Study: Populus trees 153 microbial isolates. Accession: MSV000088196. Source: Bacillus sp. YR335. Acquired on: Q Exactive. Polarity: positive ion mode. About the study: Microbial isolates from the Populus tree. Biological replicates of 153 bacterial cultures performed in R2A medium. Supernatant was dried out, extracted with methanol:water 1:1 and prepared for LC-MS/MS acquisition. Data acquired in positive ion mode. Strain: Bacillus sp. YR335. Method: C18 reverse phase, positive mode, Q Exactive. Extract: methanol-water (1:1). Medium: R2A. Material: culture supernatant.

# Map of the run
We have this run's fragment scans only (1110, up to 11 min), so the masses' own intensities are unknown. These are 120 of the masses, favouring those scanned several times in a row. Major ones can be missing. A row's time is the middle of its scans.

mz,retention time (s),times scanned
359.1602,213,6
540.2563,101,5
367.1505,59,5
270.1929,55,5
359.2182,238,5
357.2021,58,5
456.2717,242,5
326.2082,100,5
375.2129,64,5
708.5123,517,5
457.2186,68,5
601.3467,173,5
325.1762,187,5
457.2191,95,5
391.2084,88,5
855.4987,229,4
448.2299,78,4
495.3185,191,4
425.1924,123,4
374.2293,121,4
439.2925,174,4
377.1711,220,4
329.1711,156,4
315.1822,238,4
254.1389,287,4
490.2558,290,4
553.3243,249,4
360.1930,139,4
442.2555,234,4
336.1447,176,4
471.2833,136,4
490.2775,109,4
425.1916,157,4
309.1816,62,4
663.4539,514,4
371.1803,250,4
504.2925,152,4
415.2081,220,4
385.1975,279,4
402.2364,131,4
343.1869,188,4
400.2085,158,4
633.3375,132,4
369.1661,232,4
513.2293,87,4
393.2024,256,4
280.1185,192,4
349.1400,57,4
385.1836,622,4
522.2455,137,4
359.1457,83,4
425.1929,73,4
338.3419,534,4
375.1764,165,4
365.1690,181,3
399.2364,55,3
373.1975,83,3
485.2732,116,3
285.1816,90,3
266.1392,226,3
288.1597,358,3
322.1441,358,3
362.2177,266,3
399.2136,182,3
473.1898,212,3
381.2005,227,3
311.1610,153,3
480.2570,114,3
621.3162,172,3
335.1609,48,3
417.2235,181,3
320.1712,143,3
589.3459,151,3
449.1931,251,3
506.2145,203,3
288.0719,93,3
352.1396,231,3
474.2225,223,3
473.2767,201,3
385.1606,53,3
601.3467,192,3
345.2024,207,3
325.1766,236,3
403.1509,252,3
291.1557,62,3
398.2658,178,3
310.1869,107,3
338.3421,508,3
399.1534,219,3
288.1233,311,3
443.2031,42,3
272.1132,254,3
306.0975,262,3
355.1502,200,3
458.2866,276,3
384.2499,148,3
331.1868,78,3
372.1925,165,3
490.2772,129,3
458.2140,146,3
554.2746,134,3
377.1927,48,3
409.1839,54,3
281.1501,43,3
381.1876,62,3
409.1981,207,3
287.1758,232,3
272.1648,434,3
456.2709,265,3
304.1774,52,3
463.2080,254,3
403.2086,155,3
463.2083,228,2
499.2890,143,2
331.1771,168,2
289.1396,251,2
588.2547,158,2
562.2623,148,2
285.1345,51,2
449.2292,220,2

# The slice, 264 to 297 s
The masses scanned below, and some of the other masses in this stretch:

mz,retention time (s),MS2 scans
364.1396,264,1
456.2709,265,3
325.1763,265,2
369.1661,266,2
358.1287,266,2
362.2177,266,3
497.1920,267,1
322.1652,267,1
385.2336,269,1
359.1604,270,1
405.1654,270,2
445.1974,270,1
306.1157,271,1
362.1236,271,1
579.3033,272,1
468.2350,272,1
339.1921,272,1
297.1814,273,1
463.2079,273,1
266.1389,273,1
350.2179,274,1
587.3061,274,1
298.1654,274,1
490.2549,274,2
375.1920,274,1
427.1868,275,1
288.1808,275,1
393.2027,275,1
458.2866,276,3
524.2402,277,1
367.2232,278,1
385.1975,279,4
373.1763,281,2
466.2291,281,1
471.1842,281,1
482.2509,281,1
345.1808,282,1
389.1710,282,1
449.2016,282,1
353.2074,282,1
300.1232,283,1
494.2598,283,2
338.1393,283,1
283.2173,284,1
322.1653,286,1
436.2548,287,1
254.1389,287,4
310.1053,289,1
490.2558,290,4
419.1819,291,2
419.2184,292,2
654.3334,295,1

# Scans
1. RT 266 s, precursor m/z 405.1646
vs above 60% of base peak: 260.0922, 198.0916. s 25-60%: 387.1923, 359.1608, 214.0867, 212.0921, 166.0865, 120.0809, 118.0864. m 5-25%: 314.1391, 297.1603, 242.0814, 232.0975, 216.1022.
Likely formula C20H24N2O7 ([M+H]+, ion C20H25N2O7+).
Peak formulas, by exact mass: 118.0864 C5H12NO2+; 166.0865 C9H12NO2+; 198.0916 C13H12NO+; 212.0921 C10H14NO4+; 214.0867 C13H12NO2+; 216.1022 C13H14NO2+; 232.0975 C13H14NO3+; 242.0814 C14H12NO3+; 260.0922 C14H14NO4+; 297.1603 C18H21N2O2+; 314.1391 C18H20NO4+ loss of C2H5NO3; 359.1608 C19H23N2O5+ loss of CH2O2

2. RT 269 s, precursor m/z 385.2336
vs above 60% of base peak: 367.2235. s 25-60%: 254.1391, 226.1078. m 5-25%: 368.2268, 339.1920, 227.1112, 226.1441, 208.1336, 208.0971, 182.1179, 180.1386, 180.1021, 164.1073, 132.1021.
Likely formula C19H32N2O6 ([M+H]+, ion C19H33N2O6+). Likely class: Carboxylic acids and derivatives.
Peak formulas, by exact mass: 132.1021 C6H14NO2+; 164.1073 C10H14NO+; 180.1021 C10H14NO2+; 180.1386 C11H18NO+; 182.1179 C10H16NO2+; 208.0971 C11H14NO3+; 208.1336 C12H18NO2+; 226.1078 C11H16NO4+; 226.1441 C12H20NO3+; 254.1391 C13H20NO4+; 339.1920 C17H27N2O5+ loss of C2H6O; 367.2235 C19H31N2O5+ loss of H2O

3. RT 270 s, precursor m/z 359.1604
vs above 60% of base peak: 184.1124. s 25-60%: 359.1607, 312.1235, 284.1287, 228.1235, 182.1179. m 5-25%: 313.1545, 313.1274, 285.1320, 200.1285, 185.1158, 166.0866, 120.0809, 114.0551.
Ion formula C19H23N2O5+; adduct and structure open.
Peak formulas, by exact mass: 114.0551 C5H8NO2+; 166.0866 C9H12NO2+; 182.1179 C10H16NO2+; 184.1124 C13H14N+; 200.1285 C10H18NO3+; 228.1235 C11H18NO4+; 284.1287 C17H18NO3+ loss of C2H5NO2; 312.1235 C18H18NO4+ loss of CH5NO; 313.1545 C18H21N2O3+ loss of CH2O2; 359.1607 C19H23N2O5+ (precursor)

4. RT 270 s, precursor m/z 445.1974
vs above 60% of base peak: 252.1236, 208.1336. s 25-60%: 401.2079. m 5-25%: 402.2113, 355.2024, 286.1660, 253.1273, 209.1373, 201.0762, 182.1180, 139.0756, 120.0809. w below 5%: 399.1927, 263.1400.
Ion formula C23H29N2O7+; adduct and structure open. Likely class: Carboxylic acids and derivatives.
Peak formulas, by exact mass: 139.0756 C8H11O2+; 182.1180 C10H16NO2+; 201.0762 C9H13O5+; 208.1336 C12H18NO2+; 252.1236 C13H18NO4+; 263.1400 C14H19N2O3+; 286.1660 C14H24NO5+; 355.2024 C21H27N2O3+ loss of C2H2O4; 399.1927 C22H27N2O5+ loss of CH2O2; 401.2079 C22H29N2O5+ loss of CO2

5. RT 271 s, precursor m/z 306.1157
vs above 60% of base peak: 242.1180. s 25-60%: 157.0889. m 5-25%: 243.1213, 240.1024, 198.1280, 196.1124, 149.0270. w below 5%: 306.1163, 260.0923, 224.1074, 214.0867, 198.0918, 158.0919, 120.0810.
C16H20NO3S+ fits the precursor's mass; [M+H]+ of C16H19NO3S. Structure not assigned.
Peak formulas, by exact mass: 149.0270 C5H9O3S+; 157.0889 C11H11N+•; 196.1124 C14H14N+; 198.1280 C14H16N+; 240.1024 C15H14NO2+; 242.1180 C15H16NO2+ loss of CH4OS; 306.1163 C16H20NO3S+ (precursor)

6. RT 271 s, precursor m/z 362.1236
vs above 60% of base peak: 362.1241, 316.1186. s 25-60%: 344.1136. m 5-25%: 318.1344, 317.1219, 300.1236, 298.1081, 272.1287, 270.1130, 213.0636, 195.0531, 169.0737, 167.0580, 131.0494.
Likely formula C18H19NO7 ([M+H]+, ion C18H20NO7+).
Peak formulas, by exact mass: 131.0494 C9H7O+; 167.0580 C8H9NO3+•; 270.1130 C16H16NO3+ loss of C2H4O4; 272.1287 C16H18NO3+ loss of C2H2O4; 298.1081 C17H16NO4+ loss of CH2O2 + H2O; 300.1236 C17H18NO4+ loss of CH2O3; 316.1186 C17H18NO5+ loss of CH2O2; 318.1344 C17H20NO5+ loss of CO2; 344.1136 C18H18NO6+ loss of H2O; 362.1241 C18H20NO7+ (precursor)

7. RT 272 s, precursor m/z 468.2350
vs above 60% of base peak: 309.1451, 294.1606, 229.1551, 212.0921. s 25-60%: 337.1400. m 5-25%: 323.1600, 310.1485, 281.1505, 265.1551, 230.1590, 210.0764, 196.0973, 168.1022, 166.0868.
Low-mass fragments fit 168.1022 C9H14NO2+, 166.0868 C9H12NO2+.

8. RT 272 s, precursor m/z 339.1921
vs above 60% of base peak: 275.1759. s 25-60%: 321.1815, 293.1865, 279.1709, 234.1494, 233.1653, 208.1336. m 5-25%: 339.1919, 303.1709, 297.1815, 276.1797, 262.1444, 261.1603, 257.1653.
Ion formula C17H27N2O5+; adduct and structure open.
Peak formulas, by exact mass: 208.1336 C12H18NO2+; 233.1653 C14H21N2O+; 234.1494 C14H20NO2+; 257.1653 C16H21N2O+; 261.1603 C15H21N2O2+ loss of C2H6O3; 262.1444 C15H20NO3+ loss of C2H7NO2; 275.1759 C16H23N2O2+ loss of CH2O2 + H2O; 279.1709 C15H23N2O3+ loss of C2H4O2; 293.1865 C16H25N2O3+ loss of CH2O2; 297.1815 C15H25N2O4+ loss of C2H2O; 303.1709 C17H23N2O3+ loss of 2 H2O; 321.1815 C17H25N2O4+ loss of H2O; 339.1919 C17H27N2O5+ (precursor)

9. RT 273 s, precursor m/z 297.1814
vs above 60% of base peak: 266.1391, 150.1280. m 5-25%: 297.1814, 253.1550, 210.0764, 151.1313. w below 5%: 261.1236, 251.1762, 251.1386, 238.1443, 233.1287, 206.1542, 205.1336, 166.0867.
Ion formula C15H25N2O4+; adduct and structure open.
Peak formulas, by exact mass: 150.1280 C10H16N+; 210.0764 C10H12NO4+ loss of C5H13N; 238.1443 C13H20NO3+ loss of C2H5NO; 253.1550 C13H21N2O3+ loss of C2H4O; 266.1391 C14H20NO4+ loss of CH5N; 297.1814 C15H25N2O4+ (precursor)

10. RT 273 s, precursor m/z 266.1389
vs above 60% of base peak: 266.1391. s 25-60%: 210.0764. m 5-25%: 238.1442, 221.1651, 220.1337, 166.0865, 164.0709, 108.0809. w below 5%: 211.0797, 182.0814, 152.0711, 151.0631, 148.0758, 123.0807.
Ion formula C14H20NO4+; adduct and structure open.
Peak formulas, by exact mass: 108.0809 C7H10N+; 123.0807 C8H11O+; 148.0758 C9H10NO+; 152.0711 C8H10NO2+; 164.0709 C9H10NO2+; 166.0865 C9H12NO2+; 182.0814 C9H12NO3+ loss of C5H8O; 210.0764 C10H12NO4+ loss of C4H8; 220.1337 C13H18NO2+ loss of CH2O2; 238.1442 C13H20NO3+ loss of CO; 266.1391 C14H20NO4+ (precursor)

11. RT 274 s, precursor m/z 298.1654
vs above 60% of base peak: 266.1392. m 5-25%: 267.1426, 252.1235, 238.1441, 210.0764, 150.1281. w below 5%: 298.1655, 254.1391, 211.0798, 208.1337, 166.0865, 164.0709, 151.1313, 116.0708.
Ion formula probably C15H24NO5+.
Ranked candidates for C15H23NO5 [M+H]+: CCC(=NCCO)C1=C(O)C(C(=O)OC)C(C)(C)CC1=O (0.34); something else (0.66)
Peak formulas, by exact mass: 150.1281 C10H16N+; 210.0764 C10H12NO4+ loss of C5H12O; 238.1441 C13H20NO3+ loss of C2H4O2; 252.1235 C13H18NO4+ loss of C2H6O; 266.1392 C14H20NO4+ loss of CH4O; 298.1655 C15H24NO5+ (precursor)

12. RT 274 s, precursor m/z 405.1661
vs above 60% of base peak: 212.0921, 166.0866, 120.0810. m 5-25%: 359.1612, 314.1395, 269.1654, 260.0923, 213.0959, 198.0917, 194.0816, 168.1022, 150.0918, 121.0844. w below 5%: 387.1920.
Likely formula C20H24N2O7 ([M+H]+, ion C20H25N2O7+). Likely class: Carboxylic acids and derivatives.
Peak formulas, by exact mass: 150.0918 C9H12NO+; 166.0866 C9H12NO2+; 168.1022 C9H14NO2+; 194.0816 C10H12NO3+; 198.0917 C13H12NO+; 212.0921 C10H14NO4+; 260.0923 C14H14NO4+; 269.1654 C17H21N2O+; 314.1395 C18H20NO4+ loss of C2H5NO3; 359.1612 C19H23N2O5+ loss of CH2O2

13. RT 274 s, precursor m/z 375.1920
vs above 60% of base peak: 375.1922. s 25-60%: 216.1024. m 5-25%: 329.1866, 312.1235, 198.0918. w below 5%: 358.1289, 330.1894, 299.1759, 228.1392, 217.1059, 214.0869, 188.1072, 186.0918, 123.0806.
Likely formula C20H26N2O5 ([M+H]+, ion C20H27N2O5+).
Peak formulas, by exact mass: 123.0806 C8H11O+; 186.0918 C12H12NO+; 188.1072 C12H14NO+; 198.0918 C13H12NO+; 214.0869 C13H12NO2+; 216.1024 C13H14NO2+; 228.1392 C15H18NO+; 299.1759 C18H23N2O2+ loss of C2H4O3; 312.1235 C18H18NO4+; 329.1866 C19H25N2O3+ loss of CH2O2; 375.1922 C20H27N2O5+ (precursor)

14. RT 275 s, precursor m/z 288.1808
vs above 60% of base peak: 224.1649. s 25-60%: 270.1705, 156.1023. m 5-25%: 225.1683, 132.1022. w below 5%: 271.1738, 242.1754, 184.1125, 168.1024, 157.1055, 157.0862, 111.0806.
Likely formula C14H25NO5 ([M+H]+, ion C14H26NO5+).
Peak formulas, by exact mass: 132.1022 C6H14NO2+; 156.1023 C8H14NO2+; 224.1649 C13H22NO2+ loss of CH2O2 + H2O; 270.1705 C14H24NO4+ loss of H2O

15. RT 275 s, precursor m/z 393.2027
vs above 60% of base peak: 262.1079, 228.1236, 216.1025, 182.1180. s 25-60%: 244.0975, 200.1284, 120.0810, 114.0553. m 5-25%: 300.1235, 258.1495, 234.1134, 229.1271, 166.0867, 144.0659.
Likely formula C20H28N2O6 ([M+H]+, ion C20H29N2O6+). Likely class: Carboxylic acids and derivatives.
Peak formulas, by exact mass: 114.0553 C5H8NO2+; 144.0659 C6H10NO3+; 166.0867 C9H12NO2+; 182.1180 C10H16NO2+; 200.1284 C10H18NO3+; 216.1025 C13H14NO2+; 228.1236 C11H18NO4+; 234.1134 C13H16NO3+; 244.0975 C14H14NO3+; 258.1495 C16H20NO2+; 262.1079 C14H16NO4+; 300.1235 C17H18NO4+

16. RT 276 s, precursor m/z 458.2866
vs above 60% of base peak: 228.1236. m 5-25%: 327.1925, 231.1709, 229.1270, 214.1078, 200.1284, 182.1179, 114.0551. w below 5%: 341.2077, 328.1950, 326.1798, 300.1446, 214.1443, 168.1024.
Likely formula C22H39N3O7 ([M+H]+, ion C22H40N3O7+). Likely class: Carboxylic acids and derivatives.
Peak formulas, by exact mass: 114.0551 C5H8NO2+; 182.1179 C10H16NO2+; 200.1284 C10H18NO3+; 214.1078 C10H16NO4+; 228.1236 C11H18NO4+; 231.1709 C11H23N2O3+; 327.1925 C16H27N2O5+; 341.2077 C17H29N2O5+

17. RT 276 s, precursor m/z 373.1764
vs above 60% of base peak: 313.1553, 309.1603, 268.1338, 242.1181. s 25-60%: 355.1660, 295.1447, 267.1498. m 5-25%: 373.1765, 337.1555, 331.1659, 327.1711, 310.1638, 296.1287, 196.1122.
Ion formula C20H25N2O5+; adduct and structure open. May be an in-source fragment.
Peak formulas, by exact mass: 196.1122 C14H14N+; 242.1181 C15H16NO2+; 267.1498 C17H19N2O+; 268.1338 C17H18NO2+; 295.1447 C18H19N2O2+ loss of C2H6O3; 296.1287 C18H18NO3+ loss of C2H7NO2; 309.1603 C19H21N2O2+ loss of CH2O2 + H2O; 313.1553 C18H21N2O3+ loss of C2H4O2; 327.1711 C19H23N2O3+ loss of CH2O2; 331.1659 C18H23N2O4+ loss of C2H2O; 337.1555 C20H21N2O3+ loss of 2 H2O; 355.1660 C20H23N2O4+ loss of H2O; 373.1765 C20H25N2O5+ (precursor)

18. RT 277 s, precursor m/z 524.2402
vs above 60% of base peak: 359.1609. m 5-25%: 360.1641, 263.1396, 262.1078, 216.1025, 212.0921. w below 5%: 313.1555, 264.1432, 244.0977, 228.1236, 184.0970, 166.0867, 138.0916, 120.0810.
Likely formula C28H33N3O7 ([M+H]+, ion C28H34N3O7+). Likely class: Carboxylic acids and derivatives.
Peak formulas, by exact mass: 138.0916 C8H12NO+; 166.0867 C9H12NO2+; 212.0921 C10H14NO4+; 216.1025 C13H14NO2+; 262.1078 C14H16NO4+; 263.1396 C14H19N2O3+; 359.1609 C19H23N2O5+

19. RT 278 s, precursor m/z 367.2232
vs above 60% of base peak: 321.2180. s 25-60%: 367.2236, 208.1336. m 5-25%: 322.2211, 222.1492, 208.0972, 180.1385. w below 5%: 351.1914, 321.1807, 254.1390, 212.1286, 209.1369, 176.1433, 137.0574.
Ion formula C19H31N2O5+; adduct and structure open. Likely class: Carboxylic acids and derivatives.
Peak formulas, by exact mass: 180.1385 C11H18NO+; 208.0972 C11H14NO3+; 208.1336 C12H18NO2+; 222.1492 C13H20NO2+; 321.2180 C18H29N2O3+ loss of CH2O2; 367.2236 C19H31N2O5+ (precursor)

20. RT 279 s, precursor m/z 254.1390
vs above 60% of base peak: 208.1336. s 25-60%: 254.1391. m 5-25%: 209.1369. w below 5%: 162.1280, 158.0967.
Likely formula C13H19NO4 ([M+H]+, ion C13H20NO4+). Likely class: Carboxylic acids and derivatives.
Peak formulas, by exact mass: 208.1336 C12H18NO2+ loss of CH2O2; 254.1391 C13H20NO4+ (precursor)

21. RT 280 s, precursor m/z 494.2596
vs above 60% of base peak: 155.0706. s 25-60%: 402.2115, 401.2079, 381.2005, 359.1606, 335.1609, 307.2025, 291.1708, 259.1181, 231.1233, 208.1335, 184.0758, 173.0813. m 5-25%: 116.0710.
Ion formula probably C22H40NO11+.
Peak formulas, by exact mass: 155.0706 C8H11O3+; 173.0813 C8H13O4+; 184.0758 C12H10NO+; 208.1335 C12H18NO2+; 231.1233 C11H19O5+; 259.1181 C12H19O6+; 402.2115 C19H32NO8+ loss of C3H8O3

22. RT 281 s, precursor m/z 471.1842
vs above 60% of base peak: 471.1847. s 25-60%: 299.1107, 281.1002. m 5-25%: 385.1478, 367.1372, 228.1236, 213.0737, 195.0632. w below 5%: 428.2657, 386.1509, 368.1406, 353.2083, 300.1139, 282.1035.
Likely CC(O)CC(=O)OC(C)CC(=O)OC(C)CC(=O)OC(C)CC(=O)OC(C)CC(=O)O (C20H32O11, [M+Na]+). Likely class: Carboxylic acids and derivatives.
Ranked candidates for C20H32O11 [M+Na]+: CC(O)CC(=O)OC(C)CC(=O)OC(C)CC(=O)OC(C)CC(=O)OC(C)CC(=O)O (0.77); something else (0.23)
Peak formulas, by exact mass: 195.0632 C8H12NaO4+; 213.0737 C8H14NaO5+; 281.1002 C12H18NaO6+; 299.1107 C12H20NaO7+; 367.1372 C16H24NaO8+; 385.1478 C16H26NaO9+ loss of C4H6O2; 471.1847 C20H32NaO11+ (precursor)

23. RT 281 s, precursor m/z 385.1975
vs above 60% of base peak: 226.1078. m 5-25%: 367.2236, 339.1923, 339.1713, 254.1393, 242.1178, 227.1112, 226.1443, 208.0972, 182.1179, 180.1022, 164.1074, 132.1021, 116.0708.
Likely formula C18H28N2O7 ([M+H]+, ion C18H29N2O7+). Likely class: Carboxylic acids and derivatives.
Peak formulas, by exact mass: 116.0708 C5H10NO2+; 132.1021 C6H14NO2+; 164.1074 C10H14NO+; 180.1022 C10H14NO2+; 182.1179 C10H16NO2+; 208.0972 C11H14NO3+; 226.1078 C11H16NO4+; 226.1443 C12H20NO3+; 242.1178 C15H16NO2+; 254.1393 C13H20NO4+; 339.1923 C17H27N2O5+ loss of CH2O2

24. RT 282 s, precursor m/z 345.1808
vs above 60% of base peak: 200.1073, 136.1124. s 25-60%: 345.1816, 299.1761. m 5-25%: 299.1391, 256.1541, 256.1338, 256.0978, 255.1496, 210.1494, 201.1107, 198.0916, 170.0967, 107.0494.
Ion formula C19H25N2O4+; adduct and structure open.
Peak formulas, by exact mass: 107.0494 C7H7O+; 136.1124 C9H14N+; 170.0967 C12H12N+; 198.0916 C13H12NO+; 200.1073 C13H14NO+; 210.1494 C12H20NO2+; 255.1496 C16H19N2O+ loss of C3H6O3; 256.0978 C15H14NO3+ loss of C4H11NO; 256.1338 C16H18NO2+ loss of C3H7NO2; 256.1541 C13H22NO4+ loss of C6H3N; 299.1391 C17H19N2O3+ loss of C2H6O; 299.1761 C18H23N2O2+ loss of CH2O2; 345.1816 C19H25N2O4+ (precursor)

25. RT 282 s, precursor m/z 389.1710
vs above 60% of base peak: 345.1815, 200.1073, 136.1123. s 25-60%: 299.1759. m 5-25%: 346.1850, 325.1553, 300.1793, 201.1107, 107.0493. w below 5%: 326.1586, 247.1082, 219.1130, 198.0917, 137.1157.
Formula only (level 4): C20H24N2O6, [M+H]+.
Peak formulas, by exact mass: 107.0493 C7H7O+; 136.1123 C9H14N+; 200.1073 C13H14NO+; 247.1082 C13H15N2O3+; 299.1759 C18H23N2O2+ loss of C2H2O4; 325.1553 C19H21N2O3+ loss of CH2O2 + H2O; 345.1815 C19H25N2O4+ loss of CO2

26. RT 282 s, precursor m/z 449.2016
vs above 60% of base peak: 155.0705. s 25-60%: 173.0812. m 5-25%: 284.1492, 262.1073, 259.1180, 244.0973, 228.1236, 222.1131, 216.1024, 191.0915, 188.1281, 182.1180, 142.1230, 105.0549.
Appears at about the same time as scan 22, and together they fit one molecule, C20H32O11, as [M+Na]+ there and [M+H]+ here. So this ion is probably C20H33O11+.
Peak formulas, by exact mass: 105.0549 C4H9O3+; 155.0705 C8H11O3+; 173.0812 C8H13O4+; 191.0915 C8H15O5+; 259.1180 C12H19O6+

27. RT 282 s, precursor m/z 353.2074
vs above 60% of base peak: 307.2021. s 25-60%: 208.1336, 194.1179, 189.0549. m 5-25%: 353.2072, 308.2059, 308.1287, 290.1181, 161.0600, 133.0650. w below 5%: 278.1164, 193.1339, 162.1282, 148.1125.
Likely formula C18H28N2O5 ([M+H]+, ion C18H29N2O5+). Likely class: Carboxylic acids and derivatives.
Peak formulas, by exact mass: 133.0650 C9H9O+; 148.1125 C10H14N+; 161.0600 C10H9O2+; 189.0549 C11H9O3+; 194.1179 C11H16NO2+; 208.1336 C12H18NO2+; 307.2021 C17H27N2O3+ loss of CH2O2; 353.2072 C18H29N2O5+ (precursor)

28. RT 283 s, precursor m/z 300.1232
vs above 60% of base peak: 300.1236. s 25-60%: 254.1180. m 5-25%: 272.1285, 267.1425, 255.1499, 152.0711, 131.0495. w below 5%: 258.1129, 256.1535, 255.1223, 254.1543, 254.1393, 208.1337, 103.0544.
Ion formula C17H18NO4+; adduct and structure open.
Peak formulas, by exact mass: 103.0544 C8H7+; 131.0495 C9H7O+; 152.0711 C8H10NO2+; 254.1180 C16H16NO2+ loss of CH2O2; 258.1129 C15H16NO3+ loss of C2H2O; 272.1285 C16H18NO3+ loss of CO; 300.1236 C17H18NO4+ (precursor)

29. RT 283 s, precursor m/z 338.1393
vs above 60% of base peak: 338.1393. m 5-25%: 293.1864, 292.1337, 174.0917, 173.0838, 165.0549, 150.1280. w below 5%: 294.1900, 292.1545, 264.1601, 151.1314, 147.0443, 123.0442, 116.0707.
Ion formula probably C20H20NO4+.
Peak formulas, by exact mass: 116.0707 C5H10NO2+; 123.0442 C7H7O2+; 147.0443 C9H7O2+; 165.0549 C9H9O3+; 173.0838 C11H11NO+•; 174.0917 C11H12NO+; 292.1337 C19H18NO2+ loss of CH2O2; 338.1393 C20H20NO4+ (precursor)

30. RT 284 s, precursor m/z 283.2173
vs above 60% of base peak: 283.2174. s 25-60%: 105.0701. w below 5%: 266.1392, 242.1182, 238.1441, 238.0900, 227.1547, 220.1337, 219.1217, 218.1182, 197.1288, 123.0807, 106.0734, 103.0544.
Tentative formulas, best first: C19H27N2+, score 0.59. The first would be C19H26N2 as [M+H]+. Under C19H27N2+: peaks explained: 227.1547 C15H19N2+, 105.0701 C8H9+.

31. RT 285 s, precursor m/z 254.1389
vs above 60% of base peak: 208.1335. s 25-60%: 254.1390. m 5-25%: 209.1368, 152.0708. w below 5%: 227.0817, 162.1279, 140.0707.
Likely formula C13H19NO4 ([M+H]+, ion C13H20NO4+). Likely class: Carboxylic acids and derivatives.
Peak formulas, by exact mass: 152.0708 C8H10NO2+; 208.1335 C12H18NO2+ loss of CH2O2; 254.1390 C13H20NO4+ (precursor)

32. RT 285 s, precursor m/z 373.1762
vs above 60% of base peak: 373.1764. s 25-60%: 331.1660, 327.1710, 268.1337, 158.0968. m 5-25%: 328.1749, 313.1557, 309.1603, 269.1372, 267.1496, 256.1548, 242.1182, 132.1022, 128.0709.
Ion formula C20H25N2O5+; adduct and structure open.
Peak formulas, by exact mass: 128.0709 C6H10NO2+; 132.1022 C6H14NO2+; 158.0968 C11H12N+; 242.1182 C15H16NO2+; 267.1496 C17H19N2O+; 268.1337 C17H18NO2+; 309.1603 C19H21N2O2+ loss of CH2O2 + H2O; 313.1557 C18H21N2O3+ loss of C2H4O2; 327.1710 C19H23N2O3+ loss of CH2O2; 331.1660 C18H23N2O4+ loss of C2H2O; 373.1764 C20H25N2O5+ (precursor)

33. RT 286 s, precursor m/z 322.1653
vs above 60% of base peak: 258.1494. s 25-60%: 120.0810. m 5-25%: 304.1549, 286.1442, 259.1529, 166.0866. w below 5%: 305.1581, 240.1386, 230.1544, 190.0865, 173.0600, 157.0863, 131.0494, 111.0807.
Likely formula C17H23NO5 ([M+H]+, ion C17H24NO5+).
Peak formulas, by exact mass: 166.0866 C9H12NO2+; 258.1494 C16H20NO2+ loss of CH2O2 + H2O; 286.1442 C17H20NO3+ loss of 2 H2O; 304.1549 C17H22NO4+ loss of H2O

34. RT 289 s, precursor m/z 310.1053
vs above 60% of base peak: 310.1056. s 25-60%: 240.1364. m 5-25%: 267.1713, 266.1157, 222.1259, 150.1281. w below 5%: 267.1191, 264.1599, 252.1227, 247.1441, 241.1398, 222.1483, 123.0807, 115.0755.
Neutral losses: CO2 to 266.1157. Low-mass fragments fit 150.1281 C10H16N+, 123.0807 C8H11O+, 115.0755 C6H11O2+.

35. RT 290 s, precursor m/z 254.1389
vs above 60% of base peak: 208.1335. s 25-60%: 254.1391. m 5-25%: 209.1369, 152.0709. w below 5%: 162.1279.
Likely formula C13H19NO4 ([M+H]+, ion C13H20NO4+). Likely class: Carboxylic acids and derivatives.
Peak formulas, by exact mass: 152.0709 C8H10NO2+; 208.1335 C12H18NO2+ loss of CH2O2; 254.1391 C13H20NO4+ (precursor)

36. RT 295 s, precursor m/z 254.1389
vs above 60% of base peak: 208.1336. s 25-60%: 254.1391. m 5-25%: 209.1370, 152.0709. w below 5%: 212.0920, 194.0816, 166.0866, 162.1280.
Ion formula C13H20NO4+; adduct and structure open. Likely class: Carboxylic acids and derivatives.
Peak formulas, by exact mass: 152.0709 C8H10NO2+; 208.1336 C12H18NO2+ loss of CH2O2; 254.1391 C13H20NO4+ (precursor)

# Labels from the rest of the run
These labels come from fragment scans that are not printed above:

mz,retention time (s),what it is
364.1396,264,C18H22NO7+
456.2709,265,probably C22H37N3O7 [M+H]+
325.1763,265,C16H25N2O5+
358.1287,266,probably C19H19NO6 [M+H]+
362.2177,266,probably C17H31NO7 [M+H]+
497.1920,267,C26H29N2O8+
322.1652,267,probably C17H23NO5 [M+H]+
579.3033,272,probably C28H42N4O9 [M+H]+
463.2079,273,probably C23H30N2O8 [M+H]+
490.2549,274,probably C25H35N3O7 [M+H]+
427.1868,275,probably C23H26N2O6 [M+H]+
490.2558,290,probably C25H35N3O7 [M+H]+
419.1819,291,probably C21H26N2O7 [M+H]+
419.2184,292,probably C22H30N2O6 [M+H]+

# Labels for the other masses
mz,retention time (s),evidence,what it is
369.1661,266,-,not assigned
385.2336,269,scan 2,probably C19H32N2O6 [M+H]+
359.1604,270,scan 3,C19H23N2O5+
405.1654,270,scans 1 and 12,probably C20H24N2O7 [M+H]+
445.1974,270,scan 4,C23H29N2O7+
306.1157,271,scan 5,probably C16H19NO3S [M+H]+
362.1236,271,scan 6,probably C18H19NO7 [M+H]+
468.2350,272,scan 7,not assigned
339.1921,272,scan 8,C17H27N2O5+
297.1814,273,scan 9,C15H25N2O4+
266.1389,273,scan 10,C14H20NO4+
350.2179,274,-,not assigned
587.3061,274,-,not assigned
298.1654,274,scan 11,tentatively C15H24NO5+
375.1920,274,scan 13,probably C20H26N2O5 [M+H]+
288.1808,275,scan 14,probably C14H25NO5 [M+H]+
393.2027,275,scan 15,probably C20H28N2O6 [M+H]+
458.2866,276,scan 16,probably C22H39N3O7 [M+H]+
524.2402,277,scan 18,probably C28H33N3O7 [M+H]+
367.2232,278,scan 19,C19H31N2O5+
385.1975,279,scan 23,probably C18H28N2O7 [M+H]+
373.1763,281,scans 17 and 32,C20H25N2O5+
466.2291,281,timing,probably [M+NH4]+ of the molecule that gives 471.1842 (C20H32O11)
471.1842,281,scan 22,"likely CC(O)CC(=O)OC(C)CC(=O)OC(C)CC(=O)OC(C)CC(=O)OC(C)CC(=O)O, C20H32O11 [M+Na]+"
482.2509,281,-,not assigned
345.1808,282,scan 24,C19H25N2O4+
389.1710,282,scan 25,probably C20H24N2O6 [M+H]+
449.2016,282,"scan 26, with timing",probably [M+H]+ of the molecule that gives 471.1842 (C20H32O11)
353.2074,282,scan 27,probably C18H28N2O5 [M+H]+
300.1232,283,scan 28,C17H18NO4+
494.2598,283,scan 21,tentatively C22H40NO11+
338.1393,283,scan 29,tentatively C20H20NO4+
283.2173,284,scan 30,not assigned
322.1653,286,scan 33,probably C17H23NO5 [M+H]+
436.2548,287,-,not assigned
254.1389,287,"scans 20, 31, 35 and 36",probably C13H19NO4 [M+H]+
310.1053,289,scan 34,not assigned
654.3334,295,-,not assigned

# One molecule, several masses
- At 281 s, 3 masses probably come from one molecule, likely CC(O)CC(=O)OC(C)CC(=O)OC(C)CC(=O)OC(C)CC(=O)OC(C)CC(=O)O (C20H32O11): 471.1842 [M+Na]+, 449.2016 [M+H]+ and 466.2291 [M+NH4]+.